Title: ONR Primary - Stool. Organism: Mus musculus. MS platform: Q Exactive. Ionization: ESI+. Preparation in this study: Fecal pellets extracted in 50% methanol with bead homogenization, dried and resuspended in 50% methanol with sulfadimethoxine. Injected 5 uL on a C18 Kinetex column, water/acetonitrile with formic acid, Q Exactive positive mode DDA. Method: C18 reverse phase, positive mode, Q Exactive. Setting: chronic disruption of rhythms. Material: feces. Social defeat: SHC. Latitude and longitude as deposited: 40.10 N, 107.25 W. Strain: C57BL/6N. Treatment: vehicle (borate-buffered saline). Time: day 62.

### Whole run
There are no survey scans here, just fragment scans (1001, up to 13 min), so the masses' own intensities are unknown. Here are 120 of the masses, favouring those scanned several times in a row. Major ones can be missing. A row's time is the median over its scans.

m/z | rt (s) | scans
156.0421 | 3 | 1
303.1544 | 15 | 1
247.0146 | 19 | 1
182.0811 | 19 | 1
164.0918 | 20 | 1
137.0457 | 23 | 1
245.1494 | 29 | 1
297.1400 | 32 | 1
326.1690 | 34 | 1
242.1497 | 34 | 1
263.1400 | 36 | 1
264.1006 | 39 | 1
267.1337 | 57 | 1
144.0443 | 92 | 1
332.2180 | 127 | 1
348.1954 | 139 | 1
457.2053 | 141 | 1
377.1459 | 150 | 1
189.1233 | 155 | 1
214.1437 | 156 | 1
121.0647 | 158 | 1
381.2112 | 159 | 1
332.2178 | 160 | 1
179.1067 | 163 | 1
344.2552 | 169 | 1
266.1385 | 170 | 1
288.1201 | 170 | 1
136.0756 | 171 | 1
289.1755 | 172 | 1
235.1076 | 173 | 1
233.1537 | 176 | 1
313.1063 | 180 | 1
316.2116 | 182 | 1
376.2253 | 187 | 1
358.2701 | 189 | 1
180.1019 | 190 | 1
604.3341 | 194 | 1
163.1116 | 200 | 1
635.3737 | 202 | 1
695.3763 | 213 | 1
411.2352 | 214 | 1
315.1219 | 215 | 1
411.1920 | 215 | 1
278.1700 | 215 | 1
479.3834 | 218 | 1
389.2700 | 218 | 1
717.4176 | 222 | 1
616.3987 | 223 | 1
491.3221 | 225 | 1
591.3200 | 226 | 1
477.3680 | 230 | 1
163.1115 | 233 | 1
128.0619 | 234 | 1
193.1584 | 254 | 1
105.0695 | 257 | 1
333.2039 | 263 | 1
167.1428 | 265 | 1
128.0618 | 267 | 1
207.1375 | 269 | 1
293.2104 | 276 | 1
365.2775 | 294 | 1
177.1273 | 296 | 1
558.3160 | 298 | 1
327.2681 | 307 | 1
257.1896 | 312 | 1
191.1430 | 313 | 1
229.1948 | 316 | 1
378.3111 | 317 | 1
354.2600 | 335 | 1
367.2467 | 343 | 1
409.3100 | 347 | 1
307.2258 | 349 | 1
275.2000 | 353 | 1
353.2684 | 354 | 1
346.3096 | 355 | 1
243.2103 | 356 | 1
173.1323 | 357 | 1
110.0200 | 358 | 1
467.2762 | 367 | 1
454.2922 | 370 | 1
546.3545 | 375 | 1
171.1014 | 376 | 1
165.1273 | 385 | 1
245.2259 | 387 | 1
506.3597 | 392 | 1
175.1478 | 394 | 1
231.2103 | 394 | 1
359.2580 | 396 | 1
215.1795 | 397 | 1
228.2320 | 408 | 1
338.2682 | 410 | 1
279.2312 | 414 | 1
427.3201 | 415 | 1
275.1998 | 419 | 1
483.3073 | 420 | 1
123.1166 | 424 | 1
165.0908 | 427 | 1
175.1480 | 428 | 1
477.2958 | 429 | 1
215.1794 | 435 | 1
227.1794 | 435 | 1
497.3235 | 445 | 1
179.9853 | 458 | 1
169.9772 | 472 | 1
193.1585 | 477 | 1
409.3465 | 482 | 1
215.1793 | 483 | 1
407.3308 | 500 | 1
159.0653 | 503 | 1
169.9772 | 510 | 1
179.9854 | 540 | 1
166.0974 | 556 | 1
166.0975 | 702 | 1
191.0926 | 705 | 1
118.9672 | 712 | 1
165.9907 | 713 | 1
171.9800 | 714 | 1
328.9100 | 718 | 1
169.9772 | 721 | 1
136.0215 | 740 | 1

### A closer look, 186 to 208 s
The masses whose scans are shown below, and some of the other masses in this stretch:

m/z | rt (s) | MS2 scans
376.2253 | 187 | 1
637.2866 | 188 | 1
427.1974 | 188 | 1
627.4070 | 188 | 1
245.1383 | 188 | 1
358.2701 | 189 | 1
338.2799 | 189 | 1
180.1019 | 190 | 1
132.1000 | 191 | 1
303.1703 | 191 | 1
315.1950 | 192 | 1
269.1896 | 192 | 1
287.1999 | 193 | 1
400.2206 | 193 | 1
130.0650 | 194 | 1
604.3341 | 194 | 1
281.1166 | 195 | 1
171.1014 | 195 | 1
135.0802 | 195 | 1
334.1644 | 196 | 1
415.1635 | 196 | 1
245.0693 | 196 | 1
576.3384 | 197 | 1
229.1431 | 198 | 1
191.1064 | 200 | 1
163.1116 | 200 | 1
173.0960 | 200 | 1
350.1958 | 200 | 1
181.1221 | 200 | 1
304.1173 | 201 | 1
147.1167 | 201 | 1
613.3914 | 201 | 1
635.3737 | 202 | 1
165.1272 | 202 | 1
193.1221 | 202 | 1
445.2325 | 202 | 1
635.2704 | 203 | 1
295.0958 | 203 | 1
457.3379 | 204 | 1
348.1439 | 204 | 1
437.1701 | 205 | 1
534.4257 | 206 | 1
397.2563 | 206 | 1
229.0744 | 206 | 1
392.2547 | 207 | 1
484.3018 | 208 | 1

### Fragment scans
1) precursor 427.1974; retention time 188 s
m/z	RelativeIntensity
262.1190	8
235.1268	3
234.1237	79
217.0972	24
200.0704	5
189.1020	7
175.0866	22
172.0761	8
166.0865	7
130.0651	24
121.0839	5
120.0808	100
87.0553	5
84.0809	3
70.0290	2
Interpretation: Likely Asn-Phe-Phe, NC(=O)CC(N)C(=O)NC(Cc1ccccc1)C(=O)NC(Cc1ccccc1)C(=O)O or a close isomer (C22H26N4O5, [M+H]+). Likely class: Polypeptides.
Peaks:
  262.1190: C13H16N3O3+
  234.1237: C12H16N3O2+
  217.0972: C12H13N2O2+
  200.0704: C12H10NO2+
  189.1020: C11H13N2O+
  175.0866: C10H11N2O+
  172.0761: C11H10NO+
  166.0865: C9H12NO2+
  130.0651: C9H8N+
  120.0808: C8H10N+
  87.0553: C3H7N2O+

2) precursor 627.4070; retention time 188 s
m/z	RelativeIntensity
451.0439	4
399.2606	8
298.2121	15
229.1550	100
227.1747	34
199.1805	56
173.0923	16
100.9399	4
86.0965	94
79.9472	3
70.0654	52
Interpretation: Tentative composition C30H55N6O8+.
Peaks:
  399.2606: C19H35N4O5+
  298.2121: C15H28N3O3+
  229.1550: C11H21N2O3+
  227.1747: C12H23N2O2+
  199.1805: C11H23N2O+
  173.0923: C7H13N2O3+
  86.0965: C5H12N+
  70.0654: C4H8N+

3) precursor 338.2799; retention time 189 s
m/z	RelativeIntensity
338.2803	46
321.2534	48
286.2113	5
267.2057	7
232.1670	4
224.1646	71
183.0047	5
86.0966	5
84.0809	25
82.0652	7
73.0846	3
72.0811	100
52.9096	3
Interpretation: The ion is C19H36N3O2+.
Peaks:
  338.2803: C19H36N3O2+ (precursor)
  321.2534: C19H33N2O2+ (loss of NH3)
  267.2057: C15H27N2O2+ (loss of C4H9N)
  224.1646: C13H22NO2+
  86.0966: C5H12N+
  84.0809: C5H10N+
  82.0652: C5H8N+
  72.0811: C4H10N+

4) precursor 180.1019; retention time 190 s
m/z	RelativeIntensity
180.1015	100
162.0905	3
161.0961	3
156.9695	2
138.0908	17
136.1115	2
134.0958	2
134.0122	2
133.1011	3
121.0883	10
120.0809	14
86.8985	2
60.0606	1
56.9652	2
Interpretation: The ion is C10H14NO2+.
Peaks:
  180.1015: C10H14NO2+ (precursor)
  162.0905: C10H12NO+ (loss of H2O)
  138.0908: C8H12NO+ (loss of C2H2O)
  136.1115: C9H14N+ (loss of CO2)
  134.0958: C9H12N+ (loss of CH2O2)
  121.0883: C8H11N+•
  120.0809: C8H10N+ (loss of C2H4O2)

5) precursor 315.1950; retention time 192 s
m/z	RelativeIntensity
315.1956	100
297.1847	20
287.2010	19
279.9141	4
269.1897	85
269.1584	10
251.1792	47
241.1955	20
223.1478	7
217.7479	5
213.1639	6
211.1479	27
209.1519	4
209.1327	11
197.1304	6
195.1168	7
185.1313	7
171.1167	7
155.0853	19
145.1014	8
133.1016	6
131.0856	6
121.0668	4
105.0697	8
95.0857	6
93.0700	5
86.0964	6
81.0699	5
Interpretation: The ion is C20H27O3+. Likely class: Prenol lipids.
Peaks:
  315.1956: C20H27O3+ (precursor)
  297.1847: C20H25O2+ (loss of H2O)
  287.2010: C19H27O2+ (loss of CO)
  269.1897: C19H25O+ (loss of CH2O2)
  251.1792: C19H23+ (loss of CH2O2 + H2O)
  241.1955: C18H25+ (loss of C2H2O3)
  223.1478: C17H19+ (loss of C3H8O3)
  213.1639: C16H21+
  211.1479: C16H19+
  209.1327: C16H17+
  195.1168: C15H15+
  171.1167: C13H15+
  155.0853: C12H11+
  145.1014: C11H13+
  133.1016: C10H13+
  131.0856: C10H11+
  105.0697: C8H9+
  95.0857: C7H11+
  93.0700: C7H9+
  81.0699: C6H9+

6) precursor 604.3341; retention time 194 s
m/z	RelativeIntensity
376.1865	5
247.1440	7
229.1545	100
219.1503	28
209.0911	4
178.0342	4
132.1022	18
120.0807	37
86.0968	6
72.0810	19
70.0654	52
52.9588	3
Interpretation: Likely formula C30H45N5O8 ([M+H]+, ion C30H46N5O8+). Likely class: Polypeptides.
Peaks:
  376.1865: C19H26N3O5+
  247.1440: C14H19N2O2+
  229.1545: C11H21N2O3+
  132.1022: C6H14NO2+
  120.0807: C8H10N+
  86.0968: C5H12N+
  72.0810: C4H10N+
  70.0654: C4H8N+

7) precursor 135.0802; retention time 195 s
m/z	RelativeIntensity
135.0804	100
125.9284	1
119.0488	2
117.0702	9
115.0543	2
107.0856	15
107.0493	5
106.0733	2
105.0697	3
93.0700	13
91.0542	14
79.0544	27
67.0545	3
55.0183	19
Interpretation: The ion is C9H11O+.
Peaks:
  135.0804: C9H11O+ (precursor)
  119.0488: C8H7O+ (loss of CH4)
  117.0702: C9H9+ (loss of H2O)
  107.0856: C8H11+ (loss of CO)
  107.0493: C7H7O+ (loss of C2H4)
  105.0697: C8H9+ (loss of CH2O)
  93.0700: C7H9+ (loss of C2H2O)
  91.0542: C7H7+ (loss of C2H4O)
  79.0544: C6H7+ (loss of C3H4O)
  67.0545: C5H7+ (loss of C4H4O)
  55.0183: C3H3O+ (loss of C6H8)

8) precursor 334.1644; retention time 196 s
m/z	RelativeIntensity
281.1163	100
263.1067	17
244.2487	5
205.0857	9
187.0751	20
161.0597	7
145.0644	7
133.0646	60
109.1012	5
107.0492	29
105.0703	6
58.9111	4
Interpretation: The ion is C18H24NO5+.
Peaks:
  281.1163: C18H17O3+ (loss of 2 H2O + NH3)
  263.1067: C18H15O2+
  205.0857: C12H13O3+
  187.0751: C12H11O2+
  161.0597: C10H9O2+
  145.0644: C10H9O+
  133.0646: C9H9O+
  109.1012: C8H13+
  107.0492: C7H7O+
  105.0703: C8H9+

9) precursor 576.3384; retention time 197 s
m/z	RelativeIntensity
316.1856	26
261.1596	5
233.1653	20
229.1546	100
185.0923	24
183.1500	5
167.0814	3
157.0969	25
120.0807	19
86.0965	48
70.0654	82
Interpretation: [M+H]+ of C29H45N5O7; a weak lead is CCC(C)C(NC(=O)C(CO)NC(=O)C1CCCN1C(=O)C(CC(C)C)NC(=O)C(N)Cc1ccccc1)C(=O)O or something close to it. Likely class: Polypeptides.
Peaks:
  316.1856: C14H26N3O5+
  261.1596: C15H21N2O2+
  233.1653: C14H21N2O+
  229.1546: C11H21N2O3+
  185.0923: C8H13N2O3+
  183.1500: C10H19N2O+
  157.0969: C7H13N2O2+
  120.0807: C8H10N+
  86.0965: C5H12N+
  70.0654: C4H8N+

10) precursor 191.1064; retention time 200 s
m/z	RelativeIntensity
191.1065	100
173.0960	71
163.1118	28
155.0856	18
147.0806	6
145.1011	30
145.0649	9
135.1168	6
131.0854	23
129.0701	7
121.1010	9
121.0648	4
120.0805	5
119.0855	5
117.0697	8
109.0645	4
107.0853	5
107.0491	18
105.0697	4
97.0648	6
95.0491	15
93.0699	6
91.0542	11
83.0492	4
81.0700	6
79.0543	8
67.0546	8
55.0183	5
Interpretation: The ion is C12H15O2+.
Peaks:
  191.1065: C12H15O2+ (precursor)
  173.0960: C12H13O+ (loss of H2O)
  163.1118: C11H15O+ (loss of CO)
  155.0856: C12H11+ (loss of 2 H2O)
  147.0806: C10H11O+ (loss of C2H4O)
  145.1011: C11H13+ (loss of CH2O2)
  145.0649: C10H9O+ (loss of C2H6O)
  135.1168: C10H15+ (loss of C2O2)
  131.0854: C10H11+ (loss of C2H4O2)
  129.0701: C10H9+ (loss of C2H6O2)
  121.1010: C9H13+ (loss of C3H2O2)
  121.0648: C8H9O+ (loss of C4H6O)
  119.0855: C9H11+ (loss of C3H4O2)
  117.0697: C9H9+ (loss of C3H6O2)
  109.0645: C7H9O+ (loss of C5H6O)
  107.0853: C8H11+ (loss of C4H4O2)
  107.0491: C7H7O+ (loss of C5H8O)
  105.0697: C8H9+ (loss of C4H6O2)
  97.0648: C6H9O+ (loss of C6H6O)
  95.0491: C6H7O+ (loss of C6H8O)
  93.0699: C7H9+ (loss of C5H6O2)
  91.0542: C7H7+
  83.0492: C5H7O+
  81.0700: C6H9+
  79.0543: C6H7+
  67.0546: C5H7+
  55.0183: C3H3O+
Structure candidates, most likely first:
  CCC=Cc1oc(O)c2c1CCC=C2 as [M+H]+, p=0.09
  O=C1CC2CCC(=O)C2CC=CCCO1 as [M+H-H2O]+, p=0.05
  O=C(O)CCCCCCC1=CC=CC1=O as [M+H-H2O]+ (in silico), p=0.04
  other, p=0.82

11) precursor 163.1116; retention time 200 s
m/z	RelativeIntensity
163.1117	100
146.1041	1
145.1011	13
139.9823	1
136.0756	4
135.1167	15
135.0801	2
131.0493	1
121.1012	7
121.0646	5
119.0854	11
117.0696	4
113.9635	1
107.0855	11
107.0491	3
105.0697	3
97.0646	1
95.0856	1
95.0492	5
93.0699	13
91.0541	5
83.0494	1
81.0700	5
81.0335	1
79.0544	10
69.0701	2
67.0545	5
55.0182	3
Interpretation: Level 3: related to the [M+H-2H2O]+ ion of Dihydrojasmonic Acid, CCCCCC1C(=O)CCC1CC(=O)O, with -CH2 (-14.0157 Da). 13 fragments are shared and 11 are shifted. That gives C11H15O+. The link is tentative.
Peaks:
  163.1117: C11H15O+ (precursor)
  145.1011: C11H13+ (loss of H2O)
  135.1167: C10H15+ (loss of CO)
  135.0801: C9H11O+ (loss of C2H4)
  121.1012: C9H13+ (loss of C2H2O)
  121.0646: C8H9O+ (loss of C3H6)
  119.0854: C9H11+ (loss of C2H4O)
  117.0696: C9H9+ (loss of C2H6O)
  107.0855: C8H11+ (loss of C3H4O)
  107.0491: C7H7O+ (loss of C4H8)
  105.0697: C8H9+ (loss of C3H6O)
  97.0646: C6H9O+ (loss of C5H6)
  95.0856: C7H11+ (loss of C4H4O)
  95.0492: C6H7O+ (loss of C5H8)
  93.0699: C7H9+ (loss of C4H6O)
  91.0541: C7H7+ (loss of C4H8O)
  83.0494: C5H7O+ (loss of C6H8)
  81.0700: C6H9+ (loss of C5H6O)
  81.0335: C5H5O+ (loss of C6H10)
  79.0544: C6H7+ (loss of C5H8O)
  69.0701: C5H9+ (loss of C6H6O)
  67.0545: C5H7+ (loss of C6H8O)
  55.0182: C3H3O+

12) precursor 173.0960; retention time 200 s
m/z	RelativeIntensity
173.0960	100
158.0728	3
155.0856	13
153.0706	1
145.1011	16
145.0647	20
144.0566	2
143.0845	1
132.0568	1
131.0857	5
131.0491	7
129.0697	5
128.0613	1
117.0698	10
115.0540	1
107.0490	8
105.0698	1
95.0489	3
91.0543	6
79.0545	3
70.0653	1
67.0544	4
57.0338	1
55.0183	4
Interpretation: The ion is C12H13O+.
Peaks:
  173.0960: C12H13O+ (precursor)
  158.0728: C11H10O+•
  155.0856: C12H11+ (loss of H2O)
  145.1011: C11H13+ (loss of CO)
  145.0647: C10H9O+ (loss of C2H4)
  144.0566: C10H8O+•
  131.0857: C10H11+ (loss of C2H2O)
  131.0491: C9H7O+ (loss of C3H6)
  129.0697: C10H9+ (loss of C2H4O)
  117.0698: C9H9+ (loss of C3H4O)
  107.0490: C7H7O+ (loss of C5H6)
  105.0698: C8H9+ (loss of C4H4O)
  95.0489: C6H7O+ (loss of C6H6)
  91.0543: C7H7+ (loss of C5H6O)
  79.0545: C6H7+ (loss of C6H6O)
  67.0544: C5H7+
  55.0183: C3H3O+

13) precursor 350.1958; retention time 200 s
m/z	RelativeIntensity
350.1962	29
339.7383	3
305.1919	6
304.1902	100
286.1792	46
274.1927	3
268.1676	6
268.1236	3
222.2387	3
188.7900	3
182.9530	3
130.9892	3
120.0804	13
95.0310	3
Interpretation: Likely formula C19H27NO5 ([M+H]+, ion C19H28NO5+).
Peaks:
  350.1962: C19H28NO5+ (precursor)
  304.1902: C18H26NO3+ (loss of CH2O2)
  286.1792: C18H24NO2+ (loss of CH2O2 + H2O)
  120.0804: C8H10N+

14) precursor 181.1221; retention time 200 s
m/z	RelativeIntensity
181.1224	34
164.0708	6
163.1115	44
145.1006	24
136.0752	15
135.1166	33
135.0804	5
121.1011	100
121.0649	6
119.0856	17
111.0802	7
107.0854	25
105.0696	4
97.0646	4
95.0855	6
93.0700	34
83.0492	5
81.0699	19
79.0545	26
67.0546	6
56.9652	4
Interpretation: Likely formula C11H16O2 ([M+H]+, ion C11H17O2+).
Peaks:
  181.1224: C11H17O2+ (precursor)
  163.1115: C11H15O+ (loss of H2O)
  145.1006: C11H13+ (loss of 2 H2O)
  135.1166: C10H15+ (loss of CH2O2)
  135.0804: C9H11O+ (loss of C2H6O)
  121.1011: C9H13+ (loss of C2H4O2)
  121.0649: C8H9O+ (loss of C3H8O)
  119.0856: C9H11+ (loss of C2H6O2)
  111.0802: C7H11O+ (loss of C4H6O)
  107.0854: C8H11+ (loss of C3H6O2)
  97.0646: C6H9O+ (loss of C5H8O)
  95.0855: C7H11+ (loss of C4H6O2)
  93.0700: C7H9+ (loss of C4H8O2)
  83.0492: C5H7O+ (loss of C6H10O)
  81.0699: C6H9+
  79.0545: C6H7+
  67.0546: C5H7+

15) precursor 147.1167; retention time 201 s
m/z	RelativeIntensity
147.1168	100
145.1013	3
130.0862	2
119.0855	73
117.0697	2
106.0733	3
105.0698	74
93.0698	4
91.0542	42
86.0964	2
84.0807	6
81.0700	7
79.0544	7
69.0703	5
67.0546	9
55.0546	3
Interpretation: The ion is C11H15+.
Peaks:
  147.1168: C11H15+ (precursor)
  119.0855: C9H11+ (loss of C2H4)
  105.0698: C8H9+ (loss of C3H6)
  93.0698: C7H9+ (loss of C4H6)
  91.0542: C7H7+ (loss of C4H8)
  81.0700: C6H9+ (loss of C5H6)
  79.0544: C6H7+ (loss of C5H8)
  69.0703: C5H9+ (loss of C6H6)
  67.0546: C5H7+ (loss of C6H8)
  55.0546: C4H7+ (loss of C7H8)

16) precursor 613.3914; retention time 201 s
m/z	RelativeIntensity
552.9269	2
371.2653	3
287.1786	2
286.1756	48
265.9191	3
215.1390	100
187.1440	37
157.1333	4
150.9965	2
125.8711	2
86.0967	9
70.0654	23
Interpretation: [M+H]+ of C29H52N6O8; a weak lead is CCC(C)C(NC(=O)C(N)C(C)O)C(=O)NC(CC(C)C)C(=O)NC(C)C(=O)N1CCCC1C(=O)NC(C(=O)O)C(C)C or something close to it.
Peaks:
  286.1756: C13H24N3O4+
  215.1390: C10H19N2O3+
  187.1440: C9H19N2O2+
  86.0967: C5H12N+
  70.0654: C4H8N+

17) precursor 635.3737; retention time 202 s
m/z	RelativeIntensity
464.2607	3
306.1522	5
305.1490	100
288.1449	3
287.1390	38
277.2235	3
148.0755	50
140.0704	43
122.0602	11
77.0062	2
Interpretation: Comes out with scan 16, and the two masses fit one molecule, C29H52N6O8, as [M+H]+ there and [M+Na]+ here. [M+Na]+ of C29H52N6O8; a weak lead is CCC(C)C(NC(=O)C(N)C(C)O)C(=O)NC(CC(C)C)C(=O)NC(C)C(=O)N1CCCC1C(=O)NC(C(=O)O)C(C)C or something close to it. Another ion of the same compound would help confirm this.
Peaks:
  287.1390: C16H19N2O3+
  148.0755: C9H10NO+
  140.0704: C7H10NO2+
  122.0602: C7H8NO+

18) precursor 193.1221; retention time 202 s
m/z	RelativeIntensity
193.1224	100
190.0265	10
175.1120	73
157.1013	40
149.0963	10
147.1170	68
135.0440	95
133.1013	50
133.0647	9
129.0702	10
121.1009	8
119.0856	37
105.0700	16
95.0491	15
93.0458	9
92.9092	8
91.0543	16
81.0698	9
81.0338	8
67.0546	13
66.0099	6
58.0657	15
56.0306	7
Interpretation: The ion is C12H17O2+.
Peaks:
  193.1224: C12H17O2+ (precursor)
  175.1120: C12H15O+ (loss of H2O)
  157.1013: C12H13+ (loss of 2 H2O)
  149.0963: C10H13O+ (loss of C2H4O)
  147.1170: C11H15+ (loss of CH2O2)
  135.0440: C8H7O2+ (loss of C4H10)
  133.1013: C10H13+ (loss of C2H4O2)
  133.0647: C9H9O+ (loss of C3H8O)
  129.0702: C10H9+
  121.1009: C9H13+ (loss of C3H4O2)
  119.0856: C9H11+ (loss of C3H6O2)
  105.0700: C8H9+ (loss of C4H8O2)
  95.0491: C6H7O+ (loss of C6H10O)
  91.0543: C7H7+
  81.0698: C6H9+
  81.0338: C5H5O+
  67.0546: C5H7+

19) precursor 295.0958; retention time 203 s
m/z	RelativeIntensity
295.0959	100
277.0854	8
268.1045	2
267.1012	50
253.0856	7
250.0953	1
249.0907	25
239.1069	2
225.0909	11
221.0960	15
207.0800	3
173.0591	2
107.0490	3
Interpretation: The ion is C18H15O4+.
Peaks:
  295.0959: C18H15O4+ (precursor)
  277.0854: C18H13O3+ (loss of H2O)
  267.1012: C17H15O3+ (loss of CO)
  253.0856: C16H13O3+ (loss of C2H2O)
  249.0907: C17H13O2+ (loss of CH2O2)
  225.0909: C15H13O2+ (loss of C3H2O2)
  221.0960: C16H13O+ (loss of C2H2O3)
  207.0800: C15H11O+ (loss of C3H4O3)
  107.0490: C7H7O+

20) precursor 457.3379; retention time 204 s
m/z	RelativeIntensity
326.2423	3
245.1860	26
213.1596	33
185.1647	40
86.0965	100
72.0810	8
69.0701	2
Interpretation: Likely formula C23H44N4O5 ([M+H]+, ion C23H45N4O5+).
Peaks:
  245.1860: C12H25N2O3+
  213.1596: C11H21N2O2+
  185.1647: C10H21N2O+
  86.0965: C5H12N+
  72.0810: C4H10N+

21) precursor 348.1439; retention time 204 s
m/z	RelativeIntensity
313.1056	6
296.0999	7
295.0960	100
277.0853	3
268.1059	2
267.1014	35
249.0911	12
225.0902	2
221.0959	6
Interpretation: The ion is C18H22NO6+.
Peaks:
  295.0960: C18H15O4+ (loss of 2 H2O + NH3)
  267.1014: C17H15O3+
  249.0911: C17H13O2+
  221.0959: C16H13O+

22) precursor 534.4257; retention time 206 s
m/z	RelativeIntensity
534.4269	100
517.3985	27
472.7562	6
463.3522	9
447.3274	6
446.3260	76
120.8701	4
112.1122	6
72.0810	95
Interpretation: The ion is C31H56N3O4+.
Peaks:
  534.4269: C31H56N3O4+ (precursor)
  517.3985: C31H53N2O4+ (loss of NH3)
  463.3522: C27H47N2O4+ (loss of C4H9N)
  446.3260: C27H44NO4+ (loss of C4H12N2)
  112.1122: C7H14N+
  72.0810: C4H10N+

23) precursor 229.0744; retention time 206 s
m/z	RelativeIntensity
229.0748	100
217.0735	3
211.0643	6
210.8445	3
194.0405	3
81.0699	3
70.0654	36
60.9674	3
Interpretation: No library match. Candidate ion formulas, none certain: C8H13N4O2S+, score 0.47. Precursor loses H2O to 211.0643. Small ions: 81.0699 C6H9+, 70.0654 C4H8N+. Commonly read as 70.0654 (proline immonium), though other structures fit.

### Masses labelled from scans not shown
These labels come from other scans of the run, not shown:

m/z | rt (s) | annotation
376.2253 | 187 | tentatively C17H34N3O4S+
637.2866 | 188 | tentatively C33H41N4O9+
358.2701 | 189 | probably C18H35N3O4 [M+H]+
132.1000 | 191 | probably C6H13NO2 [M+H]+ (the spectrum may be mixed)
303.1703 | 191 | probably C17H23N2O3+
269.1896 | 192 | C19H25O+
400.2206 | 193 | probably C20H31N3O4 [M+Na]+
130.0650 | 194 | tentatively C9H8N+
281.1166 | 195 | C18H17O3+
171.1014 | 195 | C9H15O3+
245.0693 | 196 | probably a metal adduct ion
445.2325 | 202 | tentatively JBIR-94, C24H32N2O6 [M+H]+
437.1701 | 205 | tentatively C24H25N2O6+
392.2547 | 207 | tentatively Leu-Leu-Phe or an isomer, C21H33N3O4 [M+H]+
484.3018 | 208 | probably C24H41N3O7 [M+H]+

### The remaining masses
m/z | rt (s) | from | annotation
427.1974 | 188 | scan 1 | likely Asn-Phe-Phe or an isomer, C22H26N4O5 [M+H]+
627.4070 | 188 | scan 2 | tentatively C30H55N6O8+
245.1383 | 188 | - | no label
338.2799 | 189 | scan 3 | C19H36N3O2+
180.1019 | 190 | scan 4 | C10H14NO2+
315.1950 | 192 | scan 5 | C20H27O3+
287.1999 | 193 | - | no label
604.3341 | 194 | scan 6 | probably C30H45N5O8 [M+H]+
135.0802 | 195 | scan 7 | C9H11O+
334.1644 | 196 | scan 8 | C18H24NO5+
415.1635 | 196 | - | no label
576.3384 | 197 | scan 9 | tentatively CCC(C)C(NC(=O)C(CO)NC(=O)C1CCCN1C(=O)C(CC(C)C)NC(=O)C(N)Cc1ccccc1)C(=O)O or an isomer, C29H45N5O7 [M+H]+
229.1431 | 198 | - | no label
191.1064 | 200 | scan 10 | C12H15O2+
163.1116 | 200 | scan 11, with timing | probably [M+H-H2O]+ of the molecule that gives 181.1221 (C11H16O2)
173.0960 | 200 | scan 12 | C12H13O+
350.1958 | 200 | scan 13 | probably C19H27NO5 [M+H]+
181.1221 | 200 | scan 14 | probably C11H16O2 [M+H]+
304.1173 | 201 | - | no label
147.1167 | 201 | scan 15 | C11H15+
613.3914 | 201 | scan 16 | tentatively CCC(C)C(NC(=O)C(N)C(C)O)C(=O)NC(CC(C)C)C(=O)NC(C)C(=O)N1CCCC1C(=O)NC(C(=O)O)C(C)C or an isomer, C29H52N6O8 [M+H]+
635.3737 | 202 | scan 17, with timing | probably [M+Na]+ of the molecule that gives 613.3914 (C29H52N6O8)
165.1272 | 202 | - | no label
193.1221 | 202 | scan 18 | C12H17O2+
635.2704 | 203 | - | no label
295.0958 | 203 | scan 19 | C18H15O4+
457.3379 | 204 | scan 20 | probably C23H44N4O5 [M+H]+
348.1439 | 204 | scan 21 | C18H22NO6+
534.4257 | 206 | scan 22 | C31H56N3O4+
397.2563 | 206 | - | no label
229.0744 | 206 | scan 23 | no label

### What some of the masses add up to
- At 200 s, 2 masses probably come from one molecule, C11H16O2: 181.1221 [M+H]+ and 163.1116 [M+H-H2O]+.
- At 201 s, 2 masses probably come from one molecule, tentatively CCC(C)C(NC(=O)C(N)C(C)O)C(=O)NC(CC(C)C)C(=O)NC(C)C(=O)N1CCCC1C(=O)NC(C(=O)O)C(C)C or an isomer (C29H52N6O8): 613.3914 [M+H]+ and 635.3737 [M+Na]+.